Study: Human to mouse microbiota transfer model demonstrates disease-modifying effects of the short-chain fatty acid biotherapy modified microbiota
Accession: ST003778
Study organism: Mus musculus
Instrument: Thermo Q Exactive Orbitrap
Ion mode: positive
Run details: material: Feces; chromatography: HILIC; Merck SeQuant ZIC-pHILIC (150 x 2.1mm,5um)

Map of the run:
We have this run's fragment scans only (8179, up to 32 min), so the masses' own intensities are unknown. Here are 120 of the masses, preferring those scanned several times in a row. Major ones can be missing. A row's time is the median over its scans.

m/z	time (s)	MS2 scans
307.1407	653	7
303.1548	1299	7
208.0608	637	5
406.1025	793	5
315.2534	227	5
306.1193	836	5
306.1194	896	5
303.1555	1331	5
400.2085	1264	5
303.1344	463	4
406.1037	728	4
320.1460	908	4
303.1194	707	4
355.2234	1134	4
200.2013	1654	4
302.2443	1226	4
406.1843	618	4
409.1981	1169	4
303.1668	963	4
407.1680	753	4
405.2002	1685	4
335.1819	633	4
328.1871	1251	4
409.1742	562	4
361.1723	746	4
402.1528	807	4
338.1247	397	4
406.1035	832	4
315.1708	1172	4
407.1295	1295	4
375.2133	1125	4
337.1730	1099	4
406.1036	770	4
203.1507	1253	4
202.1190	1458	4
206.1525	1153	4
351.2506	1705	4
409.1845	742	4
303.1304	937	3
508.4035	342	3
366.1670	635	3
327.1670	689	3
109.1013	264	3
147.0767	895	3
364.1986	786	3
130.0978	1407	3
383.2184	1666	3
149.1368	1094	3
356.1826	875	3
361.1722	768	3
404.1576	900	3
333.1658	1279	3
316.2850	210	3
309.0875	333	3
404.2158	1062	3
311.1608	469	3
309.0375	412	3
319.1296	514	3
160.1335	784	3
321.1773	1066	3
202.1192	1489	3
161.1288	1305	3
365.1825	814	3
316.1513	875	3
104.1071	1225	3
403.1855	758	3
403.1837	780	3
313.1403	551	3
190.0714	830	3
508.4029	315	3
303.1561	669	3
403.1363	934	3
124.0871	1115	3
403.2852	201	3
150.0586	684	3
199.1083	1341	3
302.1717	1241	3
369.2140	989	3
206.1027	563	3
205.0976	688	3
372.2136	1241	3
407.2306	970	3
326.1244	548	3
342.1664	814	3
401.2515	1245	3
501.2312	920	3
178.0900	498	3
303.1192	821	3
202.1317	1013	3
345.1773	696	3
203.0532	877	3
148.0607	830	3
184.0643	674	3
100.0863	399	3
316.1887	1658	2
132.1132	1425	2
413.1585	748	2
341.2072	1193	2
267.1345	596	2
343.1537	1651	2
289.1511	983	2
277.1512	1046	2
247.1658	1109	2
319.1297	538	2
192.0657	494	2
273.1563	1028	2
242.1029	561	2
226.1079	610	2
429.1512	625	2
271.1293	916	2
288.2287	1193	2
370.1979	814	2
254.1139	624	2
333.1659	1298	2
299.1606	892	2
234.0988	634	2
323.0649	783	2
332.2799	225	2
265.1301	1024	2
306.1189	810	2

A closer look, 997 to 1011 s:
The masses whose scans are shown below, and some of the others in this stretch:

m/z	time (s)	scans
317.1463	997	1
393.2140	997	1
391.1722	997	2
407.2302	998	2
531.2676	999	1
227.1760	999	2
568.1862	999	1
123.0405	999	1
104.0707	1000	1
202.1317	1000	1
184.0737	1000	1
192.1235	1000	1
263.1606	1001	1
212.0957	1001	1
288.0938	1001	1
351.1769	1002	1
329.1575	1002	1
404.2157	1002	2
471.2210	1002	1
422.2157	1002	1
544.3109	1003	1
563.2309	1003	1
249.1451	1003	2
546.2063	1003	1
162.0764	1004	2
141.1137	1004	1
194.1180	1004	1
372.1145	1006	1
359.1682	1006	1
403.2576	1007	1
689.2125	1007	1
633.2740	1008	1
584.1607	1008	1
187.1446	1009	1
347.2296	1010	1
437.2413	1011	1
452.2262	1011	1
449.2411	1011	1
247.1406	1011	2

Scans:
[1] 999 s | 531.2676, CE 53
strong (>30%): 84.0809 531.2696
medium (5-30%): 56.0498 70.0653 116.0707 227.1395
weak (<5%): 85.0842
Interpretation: Low-mass fragments fit 116.0707 C5H10NO2+, 84.0809 C5H10N+, 70.0653 C4H8N+, 56.0498 C3H6N+. Often a marker: 84.0809 (lysine or pipecolate immonium), 70.0653 (proline immonium); isomers are possible. Formula candidates: C23H39N4O10+, score 0.36; C26H40N2NaO8+, score 0.13.

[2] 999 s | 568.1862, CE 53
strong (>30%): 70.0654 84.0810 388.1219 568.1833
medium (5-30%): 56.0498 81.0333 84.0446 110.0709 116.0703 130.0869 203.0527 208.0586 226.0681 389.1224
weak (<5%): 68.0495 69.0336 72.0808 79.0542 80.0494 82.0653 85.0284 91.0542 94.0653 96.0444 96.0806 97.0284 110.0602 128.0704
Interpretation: Likely formula C20H35NO16 ([M+Na]+, ion C20H35NNaO16+). Estimated probability 0.98.
Peak assignments: m/z 56.0498 C3H6N+; m/z 68.0495 C4H6N+; m/z 69.0336 C4H5O+; m/z 70.0654 C4H8N+; m/z 72.0808 C4H10N+; m/z 79.0542 C6H7+; m/z 80.0494 C5H6N+; m/z 81.0333 C5H5O+; m/z 82.0653 C5H8N+; m/z 84.0446 C4H6NO+; m/z 84.0810 C5H10N+; m/z 85.0284 C4H5O2+; m/z 91.0542 C7H7+; m/z 94.0653 C6H8N+; m/z 96.0444 C5H6NO+; m/z 96.0806 C6H10N+; m/z 97.0284 C5H5O2+; m/z 110.0602 C6H8NO+; m/z 116.0703 C5H10NO2+; m/z 128.0704 C6H10NO2+; m/z 130.0869 C6H12NO2+; m/z 203.0527 C6H12NaO6+; m/z 208.0586 C8H11NNaO4+; m/z 226.0681 C8H13NNaO5+; m/z 388.1219 C14H23NNaO10+ (loss of C6H12O6); m/z 568.1833 C20H35NNaO16+ (precursor)

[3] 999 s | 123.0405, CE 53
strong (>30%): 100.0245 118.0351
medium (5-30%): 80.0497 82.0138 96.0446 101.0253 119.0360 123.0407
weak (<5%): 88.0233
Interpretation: Probably not a sample metabolite as such: magnesium adduct ion, MgC4H7N2O+. Estimated probability 0.90.

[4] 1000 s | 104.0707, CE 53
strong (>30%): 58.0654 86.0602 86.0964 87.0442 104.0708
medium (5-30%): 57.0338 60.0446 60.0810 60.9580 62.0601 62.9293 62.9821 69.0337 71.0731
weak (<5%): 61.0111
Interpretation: [M+H]+ of C4H9NO2, probably gamma-Aminobutyric acid, NCCCC(=O)O. Estimated probability 0.80.
Structure candidates for C4H9NO2 [M+H]+, most likely first: gamma-Aminobutyric acid, NCCCC(=O)O: 0.80; none of these: 0.20
Peak assignments: m/z 57.0338 C3H5O+ (loss of CH5NO); m/z 58.0654 C3H8N+ (loss of CH2O2); m/z 60.0446 C2H6NO+ (loss of C2H4O); m/z 60.0810 C3H10N+ (loss of CO2); m/z 62.0601 C2H8NO+ (loss of C2H2O); m/z 69.0337 C4H5O+ (loss of H2O + NH3); m/z 86.0602 C4H8NO+ (loss of H2O); m/z 87.0442 C4H7O2+ (loss of NH3); m/z 104.0708 C4H10NO2+ (precursor)

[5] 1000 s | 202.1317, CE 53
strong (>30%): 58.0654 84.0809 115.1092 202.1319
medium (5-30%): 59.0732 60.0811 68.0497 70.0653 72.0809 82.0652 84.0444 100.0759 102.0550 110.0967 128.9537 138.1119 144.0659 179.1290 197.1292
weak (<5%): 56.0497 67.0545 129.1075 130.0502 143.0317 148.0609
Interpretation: Low-mass fragments fit 144.0659 C6H10NO3+, 110.0967 C7H12N+, 84.0809 C5H10N+, 82.0652 C5H8N+, 72.0809 C4H10N+, 70.0653 C4H8N+, 68.0497 C4H6N+, 60.0811 C3H10N+, 58.0654 C3H8N+. Often a marker: 84.0809 (lysine or pipecolate immonium), 70.0653 (proline immonium); isomers are possible.

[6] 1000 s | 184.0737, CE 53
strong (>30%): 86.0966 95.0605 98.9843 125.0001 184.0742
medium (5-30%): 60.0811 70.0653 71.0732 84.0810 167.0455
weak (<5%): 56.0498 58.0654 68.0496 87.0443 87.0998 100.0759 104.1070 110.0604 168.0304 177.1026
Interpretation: The ion is C5H15NO4P+. May be an in-source fragment. Estimated probability 1.00.
Peak assignments: m/z 56.0498 C3H6N+; m/z 58.0654 C3H8N+ (loss of C2H7O4P); m/z 60.0811 C3H10N+ (loss of C2H5O4P); m/z 68.0496 C4H6N+; m/z 70.0653 C4H8N+; m/z 84.0810 C5H10N+; m/z 86.0966 C5H12N+ (loss of H3PO4); m/z 98.9843 H4O4P+ (loss of C5H11N); m/z 100.0759 C5H10NO+; m/z 104.1070 C5H14NO+ (loss of HPO3); m/z 125.0001 C2H6O4P+ (loss of C3H9N); m/z 184.0742 C5H15NO4P+ (precursor)

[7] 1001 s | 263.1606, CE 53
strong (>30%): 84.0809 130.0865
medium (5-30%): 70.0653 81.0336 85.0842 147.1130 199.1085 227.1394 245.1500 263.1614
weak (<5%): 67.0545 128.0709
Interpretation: Likely formula C11H22N2O5 ([M+H]+, ion C11H23N2O5+). Estimated probability 0.97.
Peak assignments: m/z 67.0545 C5H7+ (loss of C6H16N2O5); m/z 70.0653 C4H8N+ (loss of C7H15NO5); m/z 81.0336 C5H5O+; m/z 84.0809 C5H10N+ (loss of C6H13NO5); m/z 128.0709 C6H10NO2+ (loss of C5H13NO3); m/z 130.0865 C6H12NO2+ (loss of C5H11NO3); m/z 147.1130 C6H15N2O2+ (loss of C5H8O3); m/z 199.1085 C9H15N2O3+; m/z 227.1394 C11H19N2O3+ (loss of 2 H2O); m/z 245.1500 C11H21N2O4+ (loss of H2O); m/z 263.1614 C11H23N2O5+ (precursor)

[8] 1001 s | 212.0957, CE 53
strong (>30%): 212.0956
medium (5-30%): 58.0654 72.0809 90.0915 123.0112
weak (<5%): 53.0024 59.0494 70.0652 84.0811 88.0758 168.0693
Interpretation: The ion is C7H18NO4S+. Estimated probability 1.00. Likely class: Organic sulfonic acids and derivatives.
Peak assignments: m/z 53.0024 C3HO+; m/z 58.0654 C3H8N+ (loss of C4H10O4S); m/z 59.0494 C3H7O+ (loss of C4H11NO3S); m/z 70.0652 C4H8N+; m/z 72.0809 C4H10N+ (loss of C3H8O4S); m/z 84.0811 C5H10N+; m/z 88.0758 C4H10NO+ (loss of C3H8O3S); m/z 90.0915 C4H12NO+ (loss of C3H6O3S); m/z 123.0112 C3H7O3S+ (loss of C4H11NO); m/z 168.0693 C5H14NO3S+ (loss of C2H4O); m/z 212.0956 C7H18NO4S+ (precursor)

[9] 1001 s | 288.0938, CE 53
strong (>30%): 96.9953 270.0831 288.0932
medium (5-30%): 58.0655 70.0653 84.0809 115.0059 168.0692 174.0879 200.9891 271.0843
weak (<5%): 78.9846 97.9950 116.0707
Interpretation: Precursor loses H2O to 270.0831. Low-mass fragments fit 174.0879 C6H12N3O3+, 84.0809 C5H10N+, 70.0653 C4H8N+, 58.0655 C3H8N+. Often a marker: 70.0653 (proline immonium); isomers are possible.

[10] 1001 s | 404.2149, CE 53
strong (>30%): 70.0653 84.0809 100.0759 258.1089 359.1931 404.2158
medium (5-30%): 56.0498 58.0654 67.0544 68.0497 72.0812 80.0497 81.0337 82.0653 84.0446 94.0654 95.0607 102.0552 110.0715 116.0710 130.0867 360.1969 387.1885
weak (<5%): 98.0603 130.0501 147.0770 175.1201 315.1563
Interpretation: Ion formula probably C16H30N5O7+. The call may need more than this one scan. Estimated probability 0.76.
Peak assignments: m/z 56.0498 C3H6N+; m/z 58.0654 C3H8N+; m/z 67.0544 C5H7+; m/z 68.0497 C4H6N+; m/z 70.0653 C4H8N+; m/z 72.0812 C4H10N+; m/z 80.0497 C5H6N+; m/z 81.0337 C5H5O+; m/z 82.0653 C5H8N+; m/z 84.0446 C4H6NO+; m/z 84.0809 C5H10N+; m/z 94.0654 C6H8N+; m/z 95.0607 C5H7N2+; m/z 98.0603 C5H8NO+; m/z 100.0759 C5H10NO+; m/z 102.0552 C4H8NO2+; m/z 110.0715 C5H8N3+; m/z 116.0710 C5H10NO2+; m/z 130.0501 C5H8NO3+; m/z 130.0867 C6H12NO2+; m/z 147.0770 C5H11N2O3+; m/z 175.1201 C6H15N4O2+; m/z 258.1089 C10H16N3O5+ (loss of C6H14N2O2); m/z 315.1563 C14H23N2O6+ (loss of C2H7N3O); m/z 359.1931 C15H27N4O6+ (loss of CH3NO); m/z 387.1885 C16H27N4O7+ (loss of NH3); m/z 404.2158 C16H30N5O7+ (precursor)

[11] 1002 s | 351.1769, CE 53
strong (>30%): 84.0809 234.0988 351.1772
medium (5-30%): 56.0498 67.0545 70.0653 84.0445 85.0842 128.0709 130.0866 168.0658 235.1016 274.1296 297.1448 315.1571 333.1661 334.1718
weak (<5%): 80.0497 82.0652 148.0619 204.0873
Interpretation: Likely formula C14H26N2O8 ([M+H]+, ion C14H27N2O8+). Estimated probability 0.77.
Peak assignments: m/z 56.0498 C3H6N+; m/z 67.0545 C5H7+; m/z 70.0653 C4H8N+; m/z 80.0497 C5H6N+; m/z 82.0652 C5H8N+; m/z 84.0445 C4H6NO+; m/z 84.0809 C5H10N+; m/z 128.0709 C6H10NO2+; m/z 130.0866 C6H12NO2+; m/z 168.0658 C8H10NO3+; m/z 204.0873 C8H14NO5+ (loss of C6H13NO3); m/z 274.1296 C12H20NO6+ (loss of C2H7NO2); m/z 297.1448 C14H21N2O5+ (loss of 3 H2O); m/z 333.1661 C14H25N2O7+ (loss of H2O); m/z 351.1772 C14H27N2O8+ (precursor)

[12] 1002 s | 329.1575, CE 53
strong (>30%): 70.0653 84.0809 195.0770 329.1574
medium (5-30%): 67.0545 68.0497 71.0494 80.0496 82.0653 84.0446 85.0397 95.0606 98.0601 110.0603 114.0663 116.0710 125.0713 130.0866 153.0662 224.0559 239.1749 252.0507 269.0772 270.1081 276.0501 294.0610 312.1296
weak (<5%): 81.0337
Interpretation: Low-mass fragments fit 153.0662 C7H9N2O2+, 130.0866 C6H12NO2+, 125.0713 C6H9N2O+, 116.0710 C5H10NO2+, 114.0663 C4H8N3O+, 110.0603 C6H8NO+, 98.0601 C5H8NO+, 95.0606 C5H7N2+, 85.0397 C3H5N2O+, 84.0809 C5H10N+, 84.0446 C4H6NO+, 82.0653 C5H8N+, 81.0337 C5H5O+, 80.0496 C5H6N+, 71.0494 C4H7O+, 70.0653 C4H8N+, 68.0497 C4H6N+, 67.0545 C5H7+. Often a marker: 84.0809 (lysine or pipecolate immonium), 70.0653 (proline immonium); isomers are possible. The spectrum may be mixed.

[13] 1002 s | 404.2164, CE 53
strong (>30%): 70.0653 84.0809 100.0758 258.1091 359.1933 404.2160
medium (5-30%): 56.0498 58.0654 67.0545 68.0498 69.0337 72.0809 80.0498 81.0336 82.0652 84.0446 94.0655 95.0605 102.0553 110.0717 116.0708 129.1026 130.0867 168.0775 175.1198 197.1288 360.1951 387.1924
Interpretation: Low-mass fragments fit 130.0867 C6H12NO2+, 129.1026 C6H13N2O+, 116.0708 C5H10NO2+, 110.0717 C5H8N3+, 102.0553 C4H8NO2+, 100.0758 C5H10NO+, 95.0605 C5H7N2+, 94.0655 C6H8N+, 84.0809 C5H10N+, 84.0446 C4H6NO+, 82.0652 C5H8N+, 81.0336 C5H5O+, 80.0498 C5H6N+, 72.0809 C4H10N+, 70.0653 C4H8N+, 69.0337 C4H5O+, 68.0498 C4H6N+, 67.0545 C5H7+, 58.0654 C3H8N+, 56.0498 C3H6N+. Often a marker: 84.0809 (lysine or pipecolate immonium), 84.0446 (glutamate or glutamine fragment), 70.0653 (proline immonium); isomers are possible.

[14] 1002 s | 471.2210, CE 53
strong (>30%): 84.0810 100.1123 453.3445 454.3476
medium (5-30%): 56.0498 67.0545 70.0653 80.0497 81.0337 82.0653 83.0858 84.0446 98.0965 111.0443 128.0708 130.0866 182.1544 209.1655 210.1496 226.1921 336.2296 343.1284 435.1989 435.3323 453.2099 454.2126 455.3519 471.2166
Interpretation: Precursor loses H2O to 453.2099. Low-mass fragments fit 130.0866 C6H12NO2+, 128.0708 C6H10NO2+, 111.0443 C6H7O2+, 100.1123 C6H14N+, 98.0965 C6H12N+, 84.0810 C5H10N+, 84.0446 C4H6NO+, 83.0858 C6H11+, 82.0653 C5H8N+, 81.0337 C5H5O+, 80.0497 C5H6N+, 70.0653 C4H8N+, 67.0545 C5H7+, 56.0498 C3H6N+. Often a marker: 84.0810 (lysine or pipecolate immonium), 70.0653 (proline immonium); isomers are possible.

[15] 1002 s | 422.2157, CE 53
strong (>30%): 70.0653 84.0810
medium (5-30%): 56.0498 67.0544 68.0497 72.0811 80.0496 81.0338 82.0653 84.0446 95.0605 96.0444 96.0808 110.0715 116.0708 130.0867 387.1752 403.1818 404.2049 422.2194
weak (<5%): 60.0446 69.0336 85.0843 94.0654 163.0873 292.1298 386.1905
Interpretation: Formula candidates: C20H33NNaO7+, score 0.50; C26H32NO2S+, score 0.16. The first would be C20H33NO7 as [M+Na]+. Assuming C20H33NNaO7+: assigned product ions: 404.2049 C20H31NNaO6+, 130.0867 C6H12NO2+, 116.0708 C5H10NO2+, 96.0808 C6H10N+, 96.0444 C5H6NO+, 94.0654 C6H8N+, 84.0810 C5H10N+, 84.0446 C4H6NO+, 82.0653 C5H8N+, 81.0338 C5H5O+, 80.0496 C5H6N+, 72.0811 C4H10N+, 70.0653 C4H8N+, 69.0336 C4H5O+, 68.0497 C4H6N+, 67.0544 C5H7+, 60.0446 C2H6NO+, 56.0498 C3H6N+.

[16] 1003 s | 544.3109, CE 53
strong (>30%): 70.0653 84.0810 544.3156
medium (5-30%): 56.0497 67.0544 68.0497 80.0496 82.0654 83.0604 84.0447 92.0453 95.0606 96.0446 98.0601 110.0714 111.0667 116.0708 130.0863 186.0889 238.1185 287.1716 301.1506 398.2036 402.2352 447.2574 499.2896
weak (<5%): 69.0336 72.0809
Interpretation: Low-mass fragments fit 130.0863 C6H12NO2+, 116.0708 C5H10NO2+, 111.0667 C4H7N4+, 110.0714 C5H8N3+, 98.0601 C5H8NO+, 96.0446 C5H6NO+, 95.0606 C5H7N2+, 84.0810 C5H10N+, 84.0447 C4H6NO+, 83.0604 C4H7N2+, 82.0654 C5H8N+, 80.0496 C5H6N+, 72.0809 C4H10N+, 70.0653 C4H8N+, 69.0336 C4H5O+, 68.0497 C4H6N+, 67.0544 C5H7+, 56.0497 C3H6N+. Often a marker: 84.0810 (lysine or pipecolate immonium), 70.0653 (proline immonium); isomers are possible.

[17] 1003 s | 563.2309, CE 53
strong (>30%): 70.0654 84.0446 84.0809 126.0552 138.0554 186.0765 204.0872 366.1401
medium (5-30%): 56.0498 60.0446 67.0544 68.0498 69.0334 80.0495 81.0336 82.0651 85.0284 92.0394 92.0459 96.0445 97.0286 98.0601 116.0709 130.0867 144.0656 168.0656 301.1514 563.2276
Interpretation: Appears at about the same time as scan 2, and the two masses fit one molecule, C20H35NO16, as [M+Na]+ there and [M+NH4]+ here. [M+NH4]+ of C20H35NO16; a weak lead is CC(=O)NC1C(OC2OC(CO)C(OC3OC(CO)C(O)C(O)C3O)C(O)C2O)OC(CO)C(O)C1O or something close to it. Estimated probability 0.51. Likely class: Organooxygen compounds.
Peak assignments: m/z 56.0498 C3H6N+; m/z 60.0446 C2H6NO+; m/z 67.0544 C5H7+; m/z 68.0498 C4H6N+; m/z 69.0334 C4H5O+; m/z 70.0654 C4H8N+; m/z 80.0495 C5H6N+; m/z 81.0336 C5H5O+; m/z 82.0651 C5H8N+; m/z 84.0446 C4H6NO+; m/z 84.0809 C5H10N+; m/z 85.0284 C4H5O2+; m/z 96.0445 C5H6NO+; m/z 97.0286 C5H5O2+; m/z 98.0601 C5H8NO+; m/z 116.0709 C5H10NO2+; m/z 126.0552 C6H8NO2+; m/z 130.0867 C6H12NO2+; m/z 138.0554 C7H8NO2+; m/z 144.0656 C6H10NO3+; m/z 168.0656 C8H10NO3+; m/z 186.0765 C8H12NO4+; m/z 204.0872 C8H14NO5+; m/z 366.1401 C14H24NO10+ (loss of C6H15NO6); m/z 563.2276 C20H39N2O16+ (precursor)

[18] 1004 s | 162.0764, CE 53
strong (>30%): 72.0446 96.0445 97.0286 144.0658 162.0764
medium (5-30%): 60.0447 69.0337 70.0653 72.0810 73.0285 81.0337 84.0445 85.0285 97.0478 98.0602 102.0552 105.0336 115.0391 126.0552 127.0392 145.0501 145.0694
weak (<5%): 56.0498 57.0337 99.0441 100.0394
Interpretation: The ion is C6H12NO4+. Estimated probability 1.00.
Peak assignments: m/z 56.0498 C3H6N+ (loss of C3H6O4); m/z 57.0337 C3H5O+ (loss of C3H7NO3); m/z 60.0447 C2H6NO+ (loss of C4H6O3); m/z 69.0337 C4H5O+ (loss of C2H7NO3); m/z 70.0653 C4H8N+ (loss of C2H4O4); m/z 72.0446 C3H6NO+ (loss of C3H6O3); m/z 72.0810 C4H10N+ (loss of C2H2O4); m/z 73.0285 C3H5O2+ (loss of C3H7NO2); m/z 81.0337 C5H5O+; m/z 84.0445 C4H6NO+ (loss of C2H6O3); m/z 85.0285 C4H5O2+ (loss of C2H7NO2); m/z 96.0445 C5H6NO+; m/z 97.0286 C5H5O2+; m/z 98.0602 C5H8NO+ (loss of CH2O2 + H2O); m/z 99.0441 C5H7O2+ (loss of CH5NO2); m/z 100.0394 C4H6NO2+ (loss of C2H6O2); m/z 102.0552 C4H8NO2+ (loss of C2H4O2); m/z 115.0391 C5H7O3+ (loss of CH5NO); m/z 126.0552 C6H8NO2+ (loss of 2 H2O); m/z 127.0392 C6H7O3+ (loss of H2O + NH3); m/z 144.0658 C6H10NO3+ (loss of H2O); m/z 145.0501 C6H9O4+ (loss of NH3); m/z 162.0764 C6H12NO4+ (precursor)

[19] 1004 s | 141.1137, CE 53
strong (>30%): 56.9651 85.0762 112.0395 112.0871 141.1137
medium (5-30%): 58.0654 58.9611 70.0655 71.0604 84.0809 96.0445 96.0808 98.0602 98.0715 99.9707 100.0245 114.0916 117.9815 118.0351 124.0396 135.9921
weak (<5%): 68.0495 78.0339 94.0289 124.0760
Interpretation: Likely formula C6H12N4 ([M+H]+, ion C6H13N4+). The spectrum may be mixed.

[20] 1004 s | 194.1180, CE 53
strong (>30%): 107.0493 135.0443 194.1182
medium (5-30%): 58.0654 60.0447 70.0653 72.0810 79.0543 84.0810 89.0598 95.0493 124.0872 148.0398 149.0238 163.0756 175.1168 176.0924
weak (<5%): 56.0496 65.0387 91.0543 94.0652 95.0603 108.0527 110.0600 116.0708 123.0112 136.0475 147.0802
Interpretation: Likely formula C11H15NO2 ([M+H]+, ion C11H16NO2+). Estimated probability 0.85.
Structure candidates for C11H15NO2 [M+H]+, most likely first: 3,4-Methylenedioxy-N-methylamphetamine (MDMA), CNC(C)Cc1ccc2c(c1)OCO2: 0.16; none of these: 0.84
Peak assignments: m/z 56.0496 C3H6N+ (loss of C8H10O2); m/z 58.0654 C3H8N+ (loss of C8H8O2); m/z 60.0447 C2H6NO+ (loss of C9H10O); m/z 65.0387 C5H5+ (loss of C6H11NO2); m/z 70.0653 C4H8N+ (loss of C7H8O2); m/z 72.0810 C4H10N+ (loss of C7H6O2); m/z 79.0543 C6H7+ (loss of C5H9NO2); m/z 84.0810 C5H10N+ (loss of C6H6O2); m/z 91.0543 C7H7+ (loss of C4H9NO2); m/z 94.0652 C6H8N+ (loss of C5H8O2); m/z 95.0493 C6H7O+ (loss of C5H9NO); m/z 107.0493 C7H7O+ (loss of C4H9NO); m/z 110.0600 C6H8NO+ (loss of C5H8O); m/z 116.0708 C5H10NO2+ (loss of C6H6); m/z 135.0443 C8H7O2+ (loss of C3H9N); m/z 147.0802 C10H11O+ (loss of CH5NO); m/z 163.0756 C10H11O2+ (loss of CH5N); m/z 194.1182 C11H16NO2+ (precursor)

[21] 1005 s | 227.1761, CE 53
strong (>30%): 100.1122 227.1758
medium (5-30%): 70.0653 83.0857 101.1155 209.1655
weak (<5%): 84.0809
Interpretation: The ion is C12H23N2O2+. Estimated probability 1.00.
Peak assignments: m/z 70.0653 C4H8N+ (loss of C8H15NO2); m/z 83.0857 C6H11+ (loss of C6H12N2O2); m/z 84.0809 C5H10N+ (loss of C7H13NO2); m/z 100.1122 C6H14N+ (loss of C6H9NO2); m/z 209.1655 C12H21N2O+ (loss of H2O); m/z 227.1758 C12H23N2O2+ (precursor)

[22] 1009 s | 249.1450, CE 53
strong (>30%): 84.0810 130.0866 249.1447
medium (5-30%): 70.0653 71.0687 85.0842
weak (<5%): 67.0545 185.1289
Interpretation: Likely formula C10H20N2O5 ([M+H]+, ion C10H21N2O5+). Estimated probability 0.97. Likely class: Carboxylic acids and derivatives.
Structure candidates for C10H20N2O5 [M+H]+, most likely first: NC(CCCCNCC(=O)C(O)CO)C(=O)O: 0.28; CC(O)C(NC(CCCCN)C(=O)O)C(=O)O (in silico): 0.04; none of these: 0.68
Peak assignments: m/z 67.0545 C5H7+ (loss of C5H14N2O5); m/z 70.0653 C4H8N+ (loss of C6H13NO5); m/z 84.0810 C5H10N+ (loss of C5H11NO5); m/z 130.0866 C6H12NO2+ (loss of C4H9NO3); m/z 185.1289 C9H17N2O2+ (loss of CH2O2 + H2O); m/z 249.1447 C10H21N2O5+ (precursor)

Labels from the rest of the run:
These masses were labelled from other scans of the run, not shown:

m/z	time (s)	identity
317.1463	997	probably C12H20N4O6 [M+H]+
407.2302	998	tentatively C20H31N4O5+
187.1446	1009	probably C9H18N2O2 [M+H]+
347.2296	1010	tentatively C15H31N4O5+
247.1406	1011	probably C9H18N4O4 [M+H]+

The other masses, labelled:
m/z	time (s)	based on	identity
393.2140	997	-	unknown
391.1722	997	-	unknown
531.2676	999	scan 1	unknown
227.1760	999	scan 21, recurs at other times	C12H23N2O2+ (perhaps background, or a peak's tail)
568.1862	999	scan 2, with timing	probably [M+Na]+ of the molecule that gives 563.2309 (C20H35NO16)
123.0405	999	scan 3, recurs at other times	probably a magnesium adduct ion (perhaps background, or a peak's tail)
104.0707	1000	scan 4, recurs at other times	likely gamma-Aminobutyric acid, C4H9NO2 [M+H]+ (perhaps background, or a peak's tail)
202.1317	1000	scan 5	unknown
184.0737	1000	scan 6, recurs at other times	C5H15NO4P+ (perhaps background, or a peak's tail)
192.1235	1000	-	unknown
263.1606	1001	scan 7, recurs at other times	probably C11H22N2O5 [M+H]+ (perhaps background, or a peak's tail)
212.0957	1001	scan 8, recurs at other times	C7H18NO4S+ (perhaps background, or a peak's tail)
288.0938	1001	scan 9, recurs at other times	unknown (perhaps background, or a peak's tail)
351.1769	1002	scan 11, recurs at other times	probably C14H26N2O8 [M+H]+ (perhaps background, or a peak's tail)
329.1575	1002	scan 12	unknown
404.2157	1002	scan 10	tentatively C16H30N5O7+
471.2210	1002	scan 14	unknown
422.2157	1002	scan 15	unknown
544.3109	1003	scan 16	unknown
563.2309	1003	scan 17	tentatively CC(=O)NC1C(OC2OC(CO)C(OC3OC(CO)C(O)C(O)C3O)C(O)C2O)OC(CO)C(O)C1O or an isomer, C20H35NO16 [M+NH4]+
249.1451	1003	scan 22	probably C10H20N2O5 [M+H]+
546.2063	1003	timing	probably [M+H]+ of the molecule that gives 563.2309 (C20H35NO16)
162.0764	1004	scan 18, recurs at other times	C6H12NO4+ (perhaps background, or a peak's tail)
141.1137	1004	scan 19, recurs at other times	probably C6H12N4 [M+H]+ (the spectrum may be mixed) (perhaps background, or a peak's tail)
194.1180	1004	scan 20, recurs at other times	probably C11H15NO2 [M+H]+ (perhaps background, or a peak's tail)
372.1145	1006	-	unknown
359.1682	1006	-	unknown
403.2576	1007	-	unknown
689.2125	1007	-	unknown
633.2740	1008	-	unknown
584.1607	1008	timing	probably [M+K]+ of the molecule that gives 563.2309 (C20H35NO16)
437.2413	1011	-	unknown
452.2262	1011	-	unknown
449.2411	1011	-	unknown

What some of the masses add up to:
- At 1003 s, 4 masses probably come from one molecule, tentatively CC(=O)NC1C(OC2OC(CO)C(OC3OC(CO)C(O)C(O)C3O)C(O)C2O)OC(CO)C(O)C1O or an isomer (C20H35NO16): 563.2309 [M+NH4]+, 546.2063 [M+H]+, 568.1862 [M+Na]+ and 584.1607 [M+K]+.